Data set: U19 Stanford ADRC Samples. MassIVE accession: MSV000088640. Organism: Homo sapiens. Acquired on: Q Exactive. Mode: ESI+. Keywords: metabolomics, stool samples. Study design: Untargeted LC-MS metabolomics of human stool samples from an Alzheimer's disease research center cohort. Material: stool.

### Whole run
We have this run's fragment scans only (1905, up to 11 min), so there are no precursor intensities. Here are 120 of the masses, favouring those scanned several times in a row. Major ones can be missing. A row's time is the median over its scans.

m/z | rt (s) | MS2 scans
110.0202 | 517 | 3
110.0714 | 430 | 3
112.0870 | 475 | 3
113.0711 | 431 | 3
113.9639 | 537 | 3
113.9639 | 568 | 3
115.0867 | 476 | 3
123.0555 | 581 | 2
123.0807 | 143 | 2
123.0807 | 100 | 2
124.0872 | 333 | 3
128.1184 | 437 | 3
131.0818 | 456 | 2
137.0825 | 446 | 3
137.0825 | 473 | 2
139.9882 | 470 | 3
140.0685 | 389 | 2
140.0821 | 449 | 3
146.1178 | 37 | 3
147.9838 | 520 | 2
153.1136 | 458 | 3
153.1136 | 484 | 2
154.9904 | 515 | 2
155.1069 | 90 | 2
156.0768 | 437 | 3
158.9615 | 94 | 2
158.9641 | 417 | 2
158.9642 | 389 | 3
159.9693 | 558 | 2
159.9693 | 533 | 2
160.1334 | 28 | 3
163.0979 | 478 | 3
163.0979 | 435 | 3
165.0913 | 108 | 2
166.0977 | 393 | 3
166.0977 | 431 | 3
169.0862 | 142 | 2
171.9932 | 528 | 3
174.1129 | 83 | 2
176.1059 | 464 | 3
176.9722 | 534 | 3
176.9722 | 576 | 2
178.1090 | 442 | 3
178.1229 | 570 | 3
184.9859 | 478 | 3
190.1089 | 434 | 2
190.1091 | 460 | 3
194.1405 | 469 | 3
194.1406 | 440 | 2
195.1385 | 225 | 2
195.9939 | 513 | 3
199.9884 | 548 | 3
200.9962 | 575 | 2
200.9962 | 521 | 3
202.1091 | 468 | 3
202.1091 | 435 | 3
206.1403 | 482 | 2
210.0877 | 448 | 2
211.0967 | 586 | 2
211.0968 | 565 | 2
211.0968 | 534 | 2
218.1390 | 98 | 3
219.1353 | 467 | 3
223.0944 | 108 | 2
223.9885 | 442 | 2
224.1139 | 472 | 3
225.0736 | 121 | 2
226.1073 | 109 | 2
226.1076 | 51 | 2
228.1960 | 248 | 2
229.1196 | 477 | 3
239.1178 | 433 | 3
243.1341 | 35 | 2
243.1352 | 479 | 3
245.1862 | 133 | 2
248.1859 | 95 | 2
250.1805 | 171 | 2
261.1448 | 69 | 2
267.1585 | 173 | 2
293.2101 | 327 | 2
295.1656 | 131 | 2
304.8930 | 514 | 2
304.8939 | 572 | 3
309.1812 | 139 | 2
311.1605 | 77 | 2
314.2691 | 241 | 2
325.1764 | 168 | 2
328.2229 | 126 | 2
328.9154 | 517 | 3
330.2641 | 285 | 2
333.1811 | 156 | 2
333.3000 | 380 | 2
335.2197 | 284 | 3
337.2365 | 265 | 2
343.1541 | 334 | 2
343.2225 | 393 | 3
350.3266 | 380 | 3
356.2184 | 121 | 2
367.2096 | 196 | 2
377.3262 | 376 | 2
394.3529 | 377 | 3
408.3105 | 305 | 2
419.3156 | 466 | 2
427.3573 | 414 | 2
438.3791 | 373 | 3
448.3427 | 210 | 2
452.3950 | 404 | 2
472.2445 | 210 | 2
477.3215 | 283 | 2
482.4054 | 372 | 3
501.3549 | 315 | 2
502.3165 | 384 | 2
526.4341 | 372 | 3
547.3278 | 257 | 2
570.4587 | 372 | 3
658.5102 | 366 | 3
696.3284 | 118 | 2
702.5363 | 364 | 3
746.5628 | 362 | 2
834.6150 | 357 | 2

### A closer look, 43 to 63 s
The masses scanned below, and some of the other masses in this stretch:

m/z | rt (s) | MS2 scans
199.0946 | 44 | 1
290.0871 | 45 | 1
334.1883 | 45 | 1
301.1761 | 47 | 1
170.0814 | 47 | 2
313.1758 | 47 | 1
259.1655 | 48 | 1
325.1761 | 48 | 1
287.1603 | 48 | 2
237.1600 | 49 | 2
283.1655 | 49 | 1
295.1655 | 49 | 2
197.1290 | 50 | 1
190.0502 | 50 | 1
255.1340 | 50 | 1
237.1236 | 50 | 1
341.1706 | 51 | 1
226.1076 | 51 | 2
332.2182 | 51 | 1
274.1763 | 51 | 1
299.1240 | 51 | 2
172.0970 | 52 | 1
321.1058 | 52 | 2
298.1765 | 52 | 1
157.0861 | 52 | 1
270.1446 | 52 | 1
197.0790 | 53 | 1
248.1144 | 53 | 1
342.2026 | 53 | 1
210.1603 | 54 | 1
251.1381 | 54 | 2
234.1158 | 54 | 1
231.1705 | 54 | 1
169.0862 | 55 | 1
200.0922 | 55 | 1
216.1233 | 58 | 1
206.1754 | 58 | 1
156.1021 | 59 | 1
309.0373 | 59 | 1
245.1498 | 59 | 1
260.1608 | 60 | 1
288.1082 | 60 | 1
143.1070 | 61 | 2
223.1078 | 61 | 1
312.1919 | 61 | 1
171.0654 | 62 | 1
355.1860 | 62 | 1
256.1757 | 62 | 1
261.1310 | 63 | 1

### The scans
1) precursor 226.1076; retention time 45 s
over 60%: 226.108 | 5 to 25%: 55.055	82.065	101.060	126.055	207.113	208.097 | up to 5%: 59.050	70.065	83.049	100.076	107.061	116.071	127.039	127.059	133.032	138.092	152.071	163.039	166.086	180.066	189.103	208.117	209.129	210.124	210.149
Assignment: Ion C11H16NO4+, likely [M+H]+ of C11H15NO4; structure open. Estimated probability 0.74.
Fragment ions: 226.108: precursor; 208.097: C11H14NO3+; 180.066: C9H10NO3+; 166.086: C9H12NO2+; 163.039: C9H7O3+; 152.071: C8H10NO2+; 138.092: C8H12NO+; 127.039: C6H7O3+; 126.055: C6H8NO2+; 116.071: C5H10NO2+; 101.060: C5H9O2+; 100.076: C5H10NO+; 83.049: C5H7O+; 82.065: C5H8N+; 70.065: C4H8N+; 59.050: C3H7O+; 55.055: C4H7+

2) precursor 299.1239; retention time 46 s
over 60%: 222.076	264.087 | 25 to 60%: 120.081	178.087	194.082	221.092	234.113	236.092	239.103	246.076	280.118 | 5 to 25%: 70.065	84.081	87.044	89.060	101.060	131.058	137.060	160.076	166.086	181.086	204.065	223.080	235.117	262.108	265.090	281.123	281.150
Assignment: Tentative composition C13H19N2O6+. A better scan would help confirm this. Estimated probability 0.82.
Fragment ions: 264.087: C13H14NO5+; 246.076: C13H12NO4+; 239.103: C11H15N2O4+; 236.092: C12H14NO4+; 222.076: C11H12NO4+; 221.092: C11H13N2O3+; 194.082: C10H12NO3+; 181.086: C10H13O3+; 178.087: C10H12NO2+; 166.086: C9H12NO2+; 160.076: C10H10NO+; 137.060: C8H9O2+; 120.081: C8H10N+; 101.060: C5H9O2+; 89.060: C4H9O2+; 87.044: C4H7O2+; 84.081: C5H10N+; 70.065: C4H8N+

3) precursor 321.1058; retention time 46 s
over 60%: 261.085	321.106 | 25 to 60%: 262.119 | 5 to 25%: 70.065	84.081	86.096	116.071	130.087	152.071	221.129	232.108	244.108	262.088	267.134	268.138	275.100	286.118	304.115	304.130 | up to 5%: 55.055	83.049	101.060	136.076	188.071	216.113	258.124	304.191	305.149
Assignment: Tentative composition C13H18N2NaO6+. This ion alone may not settle the call. Estimated probability 0.66.
Fragment ions: 321.106: precursor; 275.100: C12H16N2NaO4+; 261.085: C11H14N2NaO4+; 232.108: C12H17NaO3+•; 188.071: C11H10NO2+; 152.071: C8H10NO2+; 136.076: C8H10NO+; 130.087: C6H12NO2+; 116.071: C5H10NO2+; 101.060: C5H9O2+; 86.096: C5H12N+; 84.081: C5H10N+; 83.049: C5H7O+; 70.065: C4H8N+; 55.055: C4H7+

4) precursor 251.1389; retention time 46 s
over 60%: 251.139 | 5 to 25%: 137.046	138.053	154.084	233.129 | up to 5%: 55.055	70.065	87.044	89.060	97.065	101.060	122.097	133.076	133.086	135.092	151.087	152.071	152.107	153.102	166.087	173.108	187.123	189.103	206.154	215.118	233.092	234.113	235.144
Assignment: The ion is C13H19N2O3+. A better scan would help confirm this. Estimated probability 0.94.
Fragment ions: 251.139: precursor; 234.113: C13H16NO3+; 233.129: C13H17N2O2+; 215.118: C13H15N2O+; 189.103: C11H13N2O+; 187.123: C12H15N2+; 173.108: C11H13N2+; 166.087: C9H12NO2+; 153.102: C8H13N2O+; 152.107: C9H14NO+; 152.071: C8H10NO2+; 151.087: C8H11N2O+; 135.092: C8H11N2+; 133.076: C8H9N2+; 122.097: C8H12N+; 101.060: C5H9O2+; 97.065: C6H9O+; 87.044: C4H7O2+; 70.065: C4H8N+; 55.055: C4H7+
Possible structures for C13H19N2O3 [M]+ (probability): O=C(O)CNC(=O)CCCCC[n+]1ccccc1 (in silico): 0.13; something else: 0.87

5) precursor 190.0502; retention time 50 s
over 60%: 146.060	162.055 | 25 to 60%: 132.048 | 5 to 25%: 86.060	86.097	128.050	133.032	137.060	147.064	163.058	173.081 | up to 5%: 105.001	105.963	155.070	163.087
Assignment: Tentatively Kynurenic acid, O=C(O)c1cc(=O)c2ccccc2[nH]1 (C10H7NO3, [M+H]+). Estimated probability 0.55. Class: Quinolines and derivatives.
Fragment ions: 162.055: C9H8NO2+; 146.060: C9H8NO+; 128.050: C9H6N+
Possible structures for C10H7NO3 [M+H]+ (probability): Kynurenic acid, O=C(O)c1cc(=O)c2ccccc2[nH]1: 0.55; 8-hydroxy-2-quinolinecarboxylic acid, O=C(O)c1ccc2cccc(O)c2n1: 0.05; something else: 0.40

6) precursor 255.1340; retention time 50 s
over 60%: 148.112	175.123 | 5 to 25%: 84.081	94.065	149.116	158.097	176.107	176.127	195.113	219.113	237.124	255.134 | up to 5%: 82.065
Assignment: Tentatively pyrraline, NC(CCCCn1c(C=O)ccc1CO)C(=O)O (C12H18N2O4, [M+H]+). Estimated probability 0.69.
Fragment ions: 255.134: precursor; 237.124: C12H17N2O3+; 219.113: C12H15N2O2+; 195.113: C10H15N2O2+; 176.107: C11H14NO+; 175.123: C11H15N2+; 158.097: C11H12N+; 148.112: C10H14N+; 94.065: C6H8N+; 84.081: C5H10N+; 82.065: C5H8N+
Possible structures for C12H18N2O4 [M+H]+ (probability): pyrraline, NC(CCCCn1c(C=O)ccc1CO)C(=O)O: 0.69; NC(CCCCc1cc(CO)[nH]c1C=O)C(=O)O: 0.04; something else: 0.27

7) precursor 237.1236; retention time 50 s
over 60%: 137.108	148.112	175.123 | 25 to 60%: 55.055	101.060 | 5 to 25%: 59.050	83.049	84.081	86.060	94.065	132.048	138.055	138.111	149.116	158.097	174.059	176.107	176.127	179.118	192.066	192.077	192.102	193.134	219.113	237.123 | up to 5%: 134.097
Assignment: Comes out with scan 6, and the two masses fit one molecule, C12H18N2O4, as [M+H]+ there and [M+H-H2O]+ here. That would make the ion C12H17N2O3+.
Fragment ions: 237.123: precursor; 219.113: C12H15N2O2+; 193.134: C11H17N2O+; 192.102: C11H14NO2+; 192.066: C10H10NO3+; 179.118: C10H15N2O+; 176.107: C11H14NO+; 175.123: C11H15N2+; 158.097: C11H12N+; 148.112: C10H14N+; 138.055: C7H8NO2+; 137.108: C8H13N2+; 134.097: C9H12N+; 101.060: C5H9O2+; 94.065: C6H8N+; 86.060: C4H8NO+; 84.081: C5H10N+; 83.049: C5H7O+; 59.050: C3H7O+; 55.055: C4H7+

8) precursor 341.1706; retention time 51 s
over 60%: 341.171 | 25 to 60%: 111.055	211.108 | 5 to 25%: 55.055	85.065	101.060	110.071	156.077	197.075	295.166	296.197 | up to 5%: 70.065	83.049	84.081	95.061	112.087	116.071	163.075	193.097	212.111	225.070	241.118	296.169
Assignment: Tentatively Miridesap, O=C(O)C1CCCN1C(=O)CCCCC(=O)N1CCCC1C(=O)O (C16H24N2O6, [M+H]+). A better scan would help confirm this. Estimated probability 0.51.
Fragment ions: 341.171: precursor; 295.166: C15H23N2O4+; 241.118: C11H17N2O4+; 211.108: C10H15N2O3+; 193.097: C10H13N2O2+; 163.075: C10H11O2+; 116.071: C5H10NO2+; 111.055: C5H7N2O+; 101.060: C5H9O2+; 95.061: C5H7N2+; 85.065: C5H9O+; 84.081: C5H10N+; 83.049: C5H7O+; 70.065: C4H8N+; 55.055: C4H7+
Possible structures for C16H24N2O6 [M+H]+ (probability): Miridesap, O=C(O)C1CCCN1C(=O)CCCCC(=O)N1CCCC1C(=O)O: 0.51; something else: 0.49

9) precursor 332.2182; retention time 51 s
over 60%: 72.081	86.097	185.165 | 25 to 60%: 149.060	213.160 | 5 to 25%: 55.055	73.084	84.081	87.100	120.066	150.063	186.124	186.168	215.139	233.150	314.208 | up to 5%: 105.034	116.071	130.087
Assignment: Ion C15H30N3O5+, likely [M+H]+ of C15H29N3O5; structure open. Estimated probability 0.96.
Fragment ions: 314.208: C15H28N3O4+; 233.150: C10H21N2O4+; 215.139: C10H19N2O3+; 213.160: C11H21N2O2+; 186.124: C8H16N3O2+; 185.165: C10H21N2O+; 149.060: C9H9O2+; 130.087: C6H12NO2+; 120.066: C4H10NO3+; 116.071: C5H10NO2+; 105.034: C7H5O+; 86.097: C5H12N+; 84.081: C5H10N+; 72.081: C4H10N+; 55.055: C4H7+
Possible structures for C15H29N3O5 [M+H]+ (probability): Leu-Val-Thr, CC(C)CC(N)C(=O)NC(C(=O)NC(C(=O)O)C(C)O)C(C)C: 0.09; Ile-Val-Thr, CCC(C)C(N)C(=O)NC(C(=O)NC(C(=O)O)C(C)O)C(C)C: 0.03; something else: 0.88

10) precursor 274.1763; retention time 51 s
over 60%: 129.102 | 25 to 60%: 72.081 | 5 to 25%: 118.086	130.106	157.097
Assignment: Ion C12H24N3O4+, likely [M+H]+ of C12H23N3O4; structure open. Estimated probability 1.00.
Fragment ions: 157.097: C7H13N2O2+; 129.102: C6H13N2O+; 118.086: C5H12NO2+; 72.081: C4H10N+
Possible structures for C12H23N3O4 [M+H]+ (probability): Gly-Val-Val, CC(C)C(NC(=O)C(NC(=O)CN)C(C)C)C(=O)O: 0.45; Val-Gly-Val, CC(C)C(N)C(=O)NCC(=O)NC(C(=O)O)C(C)C: 0.05; something else: 0.50

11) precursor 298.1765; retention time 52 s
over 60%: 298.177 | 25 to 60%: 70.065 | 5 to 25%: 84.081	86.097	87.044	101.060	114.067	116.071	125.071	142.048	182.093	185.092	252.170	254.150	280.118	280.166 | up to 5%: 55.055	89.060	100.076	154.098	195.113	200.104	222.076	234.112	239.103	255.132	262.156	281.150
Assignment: The ion is C14H24N3O4+. Estimated probability 0.98.
Fragment ions: 298.177: precursor; 281.150: C14H21N2O4+; 280.166: C14H22N3O3+; 262.156: C14H20N3O2+; 254.150: C12H20N3O3+; 252.170: C13H22N3O2+; 239.103: C11H15N2O4+; 234.112: C13H16NO3+; 200.104: C8H14N3O3+; 195.113: C10H15N2O2+; 185.092: C8H13N2O3+; 182.093: C8H12N3O2+; 154.098: C7H12N3O+; 125.071: C6H9N2O+; 116.071: C5H10NO2+; 114.067: C4H8N3O+; 101.060: C5H9O2+; 100.076: C5H10NO+; 87.044: C4H7O2+; 86.097: C5H12N+; 84.081: C5H10N+; 70.065: C4H8N+; 55.055: C4H7+

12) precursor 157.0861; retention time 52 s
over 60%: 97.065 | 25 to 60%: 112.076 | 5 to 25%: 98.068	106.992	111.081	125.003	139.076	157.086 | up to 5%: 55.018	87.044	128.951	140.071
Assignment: Ion C8H13O3+, likely [M+H]+ of C8H12O3; structure open. A better scan would help confirm this. Estimated probability 0.77.
Fragment ions: 157.086: precursor; 139.076: C8H11O2+; 111.081: C7H11O+; 97.065: C6H9O+; 87.044: C4H7O2+; 55.018: C3H3O+

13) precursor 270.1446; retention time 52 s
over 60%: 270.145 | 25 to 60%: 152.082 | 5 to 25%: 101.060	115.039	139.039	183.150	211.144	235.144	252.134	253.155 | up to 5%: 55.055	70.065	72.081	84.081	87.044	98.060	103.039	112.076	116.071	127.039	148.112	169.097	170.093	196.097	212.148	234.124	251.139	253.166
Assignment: Tentative composition C12H20N3O4+. Estimated probability 0.82.
Fragment ions: 270.145: precursor; 252.134: C12H18N3O3+; 234.124: C12H16N3O2+; 211.144: C11H19N2O2+; 196.097: C10H14NO3+; 183.150: C10H19N2O+; 170.093: C7H12N3O2+; 169.097: C8H13N2O2+; 152.082: C7H10N3O+; 148.112: C10H14N+; 139.039: C7H7O3+; 127.039: C6H7O3+; 116.071: C5H10NO2+; 115.039: C5H7O3+; 112.076: C6H10NO+; 103.039: C4H7O3+; 101.060: C5H9O2+; 98.060: C5H8NO+; 87.044: C4H7O2+; 84.081: C5H10N+; 72.081: C4H10N+; 70.065: C4H8N+; 55.055: C4H7+

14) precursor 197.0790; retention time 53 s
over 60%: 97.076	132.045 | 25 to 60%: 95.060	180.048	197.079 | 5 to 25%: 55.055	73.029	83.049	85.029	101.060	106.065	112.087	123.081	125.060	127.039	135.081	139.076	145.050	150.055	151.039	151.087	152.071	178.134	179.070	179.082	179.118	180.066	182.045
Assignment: Tentative composition C8H14NaO4+. A better scan would help confirm this.

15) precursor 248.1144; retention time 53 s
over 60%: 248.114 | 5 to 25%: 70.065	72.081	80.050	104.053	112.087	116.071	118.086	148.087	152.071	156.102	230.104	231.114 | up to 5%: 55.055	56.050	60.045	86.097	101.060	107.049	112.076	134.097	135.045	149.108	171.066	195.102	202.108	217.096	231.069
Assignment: Tentative composition C11H14N5O2+. Estimated probability 0.59.
Fragment ions: 248.114: precursor; 230.104: C11H12N5O+; 217.096: C10H11N5O+•; 152.071: C8H10NO2+; 149.108: C9H13N2+; 148.087: C8H10N3+; 135.045: C8H7O2+; 134.097: C9H12N+; 116.071: C5H10NO2+; 112.087: C5H10N3+; 112.076: C6H10NO+; 107.049: C7H7O+; 101.060: C5H9O2+; 80.050: C5H6N+; 72.081: C4H10N+; 70.065: C4H8N+; 60.045: C2H6NO+; 56.050: C3H6N+; 55.055: C4H7+

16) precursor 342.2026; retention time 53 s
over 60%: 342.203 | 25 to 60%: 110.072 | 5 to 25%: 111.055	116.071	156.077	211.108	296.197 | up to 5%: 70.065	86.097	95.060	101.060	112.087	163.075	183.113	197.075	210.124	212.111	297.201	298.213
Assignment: Level 3: related to the [M+H]+ ion of a known compound, CCCCCCCCC(=O)NC(Cc1c[nH]cn1)C(=O)O, with +CH2O2 (+46.0055 Da). Ion C16H28N3O5+, neutral C16H27N3O5. The formula is firmer than the structure.
Fragment ions: 342.203: precursor; 298.213: C15H28N3O3+; 296.197: C15H26N3O3+; 156.077: C6H10N3O2+; 116.071: C5H10NO2+; 112.087: C5H10N3+; 111.055: C5H7N2O+; 110.072: C5H8N3+; 101.060: C5H9O2+; 95.060: C5H7N2+; 86.097: C5H12N+; 70.065: C4H8N+

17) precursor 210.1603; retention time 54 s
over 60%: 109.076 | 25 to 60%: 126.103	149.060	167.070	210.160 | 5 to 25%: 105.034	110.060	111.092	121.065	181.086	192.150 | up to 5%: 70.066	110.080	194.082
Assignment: Ion C11H20N3O+, likely [M+H]+ of C11H19N3O; structure open. Estimated probability 0.98.
Fragment ions: 210.160: precursor; 192.150: C11H18N3+; 126.103: C6H12N3+; 121.065: C8H9O+; 111.092: C6H11N2+; 110.060: C6H8NO+; 109.076: C6H9N2+; 105.034: C7H5O+; 70.066: C4H8N+

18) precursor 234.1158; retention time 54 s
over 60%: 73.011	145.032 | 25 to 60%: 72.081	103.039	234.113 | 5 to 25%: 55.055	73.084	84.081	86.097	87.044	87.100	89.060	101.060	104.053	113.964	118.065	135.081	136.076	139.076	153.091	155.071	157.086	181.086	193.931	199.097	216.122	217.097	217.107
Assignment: Ion C10H20NO3S+, likely [M+H]+ of C10H19NO3S; structure open. A better scan would help confirm this. Estimated probability 0.89.
Fragment ions: 157.086: C8H13O3+; 155.071: C8H11O3+; 153.091: C9H13O2+; 145.032: C6H9O2S+; 139.076: C8H11O2+; 136.076: C8H10NO+; 135.081: C9H11O+; 118.065: C8H8N+; 104.053: C4H10NS+; 103.039: C4H7O3+; 101.060: C5H9O2+; 89.060: C4H9O2+; 87.044: C4H7O2+; 86.097: C5H12N+; 84.081: C5H10N+; 73.011: C3H5S+; 72.081: C4H10N+; 55.055: C4H7+
Possible structures for C10H19NO3S [M+H]+ (probability): C=CCSCC(NC(C)C(C)O)C(=O)O (in silico): 0.08; C=CCSCC(NCC(O)CC)C(=O)O (in silico): 0.06; something else: 0.86

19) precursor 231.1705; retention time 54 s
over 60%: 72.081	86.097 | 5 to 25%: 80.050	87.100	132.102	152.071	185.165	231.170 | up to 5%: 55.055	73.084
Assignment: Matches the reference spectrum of ValylIsoleucine. Formula C11H22N2O3, ion [M+H]+, structure CCC(C)C(NC(=O)C(N)C(C)C)C(=O)O. Isomers are not excluded.
Fragment ions: 231.170: precursor; 185.165: C10H21N2O+; 132.102: C6H14NO2+; 86.097: C5H12N+; 72.081: C4H10N+; 55.055: C4H7+

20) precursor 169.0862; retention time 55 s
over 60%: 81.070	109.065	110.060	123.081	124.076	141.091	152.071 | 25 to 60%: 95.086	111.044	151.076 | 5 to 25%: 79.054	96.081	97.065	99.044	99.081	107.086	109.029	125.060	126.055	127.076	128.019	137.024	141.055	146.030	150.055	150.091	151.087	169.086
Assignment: Ion C9H13O3+, likely [M+H]+ of C9H12O3; structure open. Estimated probability 0.86.
Fragment ions: 169.086: precursor; 151.076: C9H11O2+; 141.091: C8H13O2+; 141.055: C7H9O3+; 127.076: C7H11O2+; 125.060: C7H9O2+; 123.081: C8H11O+; 111.044: C6H7O2+; 109.065: C7H9O+; 109.029: C6H5O2+; 107.086: C8H11+; 99.081: C6H11O+; 99.044: C5H7O2+; 97.065: C6H9O+; 95.086: C7H11+; 81.070: C6H9+; 79.054: C6H7+

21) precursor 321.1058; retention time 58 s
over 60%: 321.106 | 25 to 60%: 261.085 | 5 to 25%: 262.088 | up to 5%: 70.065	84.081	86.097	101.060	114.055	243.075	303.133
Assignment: Tentative composition C13H18N2NaO6+. This ion alone may not settle the call. Estimated probability 0.76.
Fragment ions: 321.106: precursor; 261.085: C11H14N2NaO4+; 243.075: C11H12N2NaO3+; 114.055: C5H8NO2+; 101.060: C5H9O2+; 86.097: C5H12N+; 84.081: C5H10N+; 70.065: C4H8N+

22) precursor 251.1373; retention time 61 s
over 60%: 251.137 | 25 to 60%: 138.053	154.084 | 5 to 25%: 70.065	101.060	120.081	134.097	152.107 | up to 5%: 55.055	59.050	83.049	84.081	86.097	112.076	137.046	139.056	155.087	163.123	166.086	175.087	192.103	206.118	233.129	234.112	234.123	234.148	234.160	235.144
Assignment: Ion C11H20N2NaO3+, likely [M+Na]+ of C11H20N2O3; structure open. Estimated probability 0.89. Class: Carboxylic acids and derivatives. A better scan would help confirm this.
Fragment ions: 251.137: precursor; 192.103: C11H14NO2+; 166.086: C9H12NO2+; 163.123: C10H15N2+; 154.084: C6H13NNaO2+; 152.107: C9H14NO+; 138.053: C5H9NNaO2+; 134.097: C9H12N+; 120.081: C8H10N+; 112.076: C6H10NO+; 101.060: C5H9O2+; 86.097: C5H12N+; 84.081: C5H10N+; 83.049: C5H7O+; 70.065: C4H8N+; 59.050: C3H7O+; 55.055: C4H7+
Possible structures for C11H20N2O3 [M+Na]+ (probability): H-Ile-Pro-OH, CCC(C)C(N)C(=O)N1CCCC1C(=O)O: 0.10; Leucylproline, CC(C)CC(N)C(=O)N1CCCC1C(=O)O: 0.09; something else: 0.81

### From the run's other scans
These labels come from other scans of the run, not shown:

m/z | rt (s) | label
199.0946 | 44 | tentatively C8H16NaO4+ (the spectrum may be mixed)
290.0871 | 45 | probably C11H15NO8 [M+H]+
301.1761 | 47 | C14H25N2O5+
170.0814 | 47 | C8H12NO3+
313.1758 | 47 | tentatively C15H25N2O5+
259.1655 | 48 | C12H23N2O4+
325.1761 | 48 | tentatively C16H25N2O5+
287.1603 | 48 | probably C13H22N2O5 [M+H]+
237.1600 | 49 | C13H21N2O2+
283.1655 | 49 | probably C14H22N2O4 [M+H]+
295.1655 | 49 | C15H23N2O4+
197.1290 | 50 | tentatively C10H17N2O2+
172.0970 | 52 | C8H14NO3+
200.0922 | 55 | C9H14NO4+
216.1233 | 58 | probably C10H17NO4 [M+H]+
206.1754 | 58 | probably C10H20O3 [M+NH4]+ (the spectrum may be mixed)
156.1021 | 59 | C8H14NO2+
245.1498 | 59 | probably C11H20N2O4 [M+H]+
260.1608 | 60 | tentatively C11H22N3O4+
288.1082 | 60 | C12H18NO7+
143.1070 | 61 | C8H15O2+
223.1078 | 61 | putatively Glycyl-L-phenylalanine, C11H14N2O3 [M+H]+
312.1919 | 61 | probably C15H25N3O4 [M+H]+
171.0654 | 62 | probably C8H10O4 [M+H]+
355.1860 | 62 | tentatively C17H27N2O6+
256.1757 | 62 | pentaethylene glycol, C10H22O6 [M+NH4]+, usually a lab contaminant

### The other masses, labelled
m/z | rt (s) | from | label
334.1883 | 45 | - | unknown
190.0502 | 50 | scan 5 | tentatively Kynurenic acid, C10H7NO3 [M+H]+
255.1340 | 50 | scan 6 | tentatively pyrraline, C12H18N2O4 [M+H]+
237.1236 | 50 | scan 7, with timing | probably [M+H-H2O]+ of the molecule that gives 255.1340 (tentatively pyrraline)
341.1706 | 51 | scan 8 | tentatively Miridesap, C16H24N2O6 [M+H]+
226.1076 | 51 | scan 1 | probably C11H15NO4 [M+H]+
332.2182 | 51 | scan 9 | probably C15H29N3O5 [M+H]+
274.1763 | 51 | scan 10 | probably C12H23N3O4 [M+H]+
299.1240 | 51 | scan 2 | tentatively C13H19N2O6+
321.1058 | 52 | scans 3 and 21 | tentatively C13H18N2NaO6+
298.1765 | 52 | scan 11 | C14H24N3O4+
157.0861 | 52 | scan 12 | probably C8H12O3 [M+H]+
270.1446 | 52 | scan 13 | tentatively C12H20N3O4+
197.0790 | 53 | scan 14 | tentatively C8H14NaO4+
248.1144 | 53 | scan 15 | tentatively C11H14N5O2+
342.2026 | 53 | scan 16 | probably C16H27N3O5 [M+H]+
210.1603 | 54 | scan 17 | probably C11H19N3O [M+H]+
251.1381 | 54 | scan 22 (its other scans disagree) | probably C11H20N2O3 [M+Na]+
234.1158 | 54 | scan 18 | probably C10H19NO3S [M+H]+
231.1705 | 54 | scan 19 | putatively ValylIsoleucine or an isomer, C11H22N2O3 [M+H]+
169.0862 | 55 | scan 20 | probably C9H12O3 [M+H]+
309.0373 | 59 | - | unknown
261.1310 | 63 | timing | probably [M+Na]+ of the molecule that gives 256.1757 (pentaethylene glycol), usually a lab contaminant

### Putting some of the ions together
- At 50 s, 2 masses probably come from one molecule, tentatively pyrraline (C12H18N2O4): 255.1340 [M+H]+ and 237.1236 [M+H-H2O]+.
- At 62 s, 2 masses probably come from one molecule, pentaethylene glycol (C10H22O6), usually a lab contaminant: 256.1757 [M+NH4]+ and 261.1310 [M+Na]+.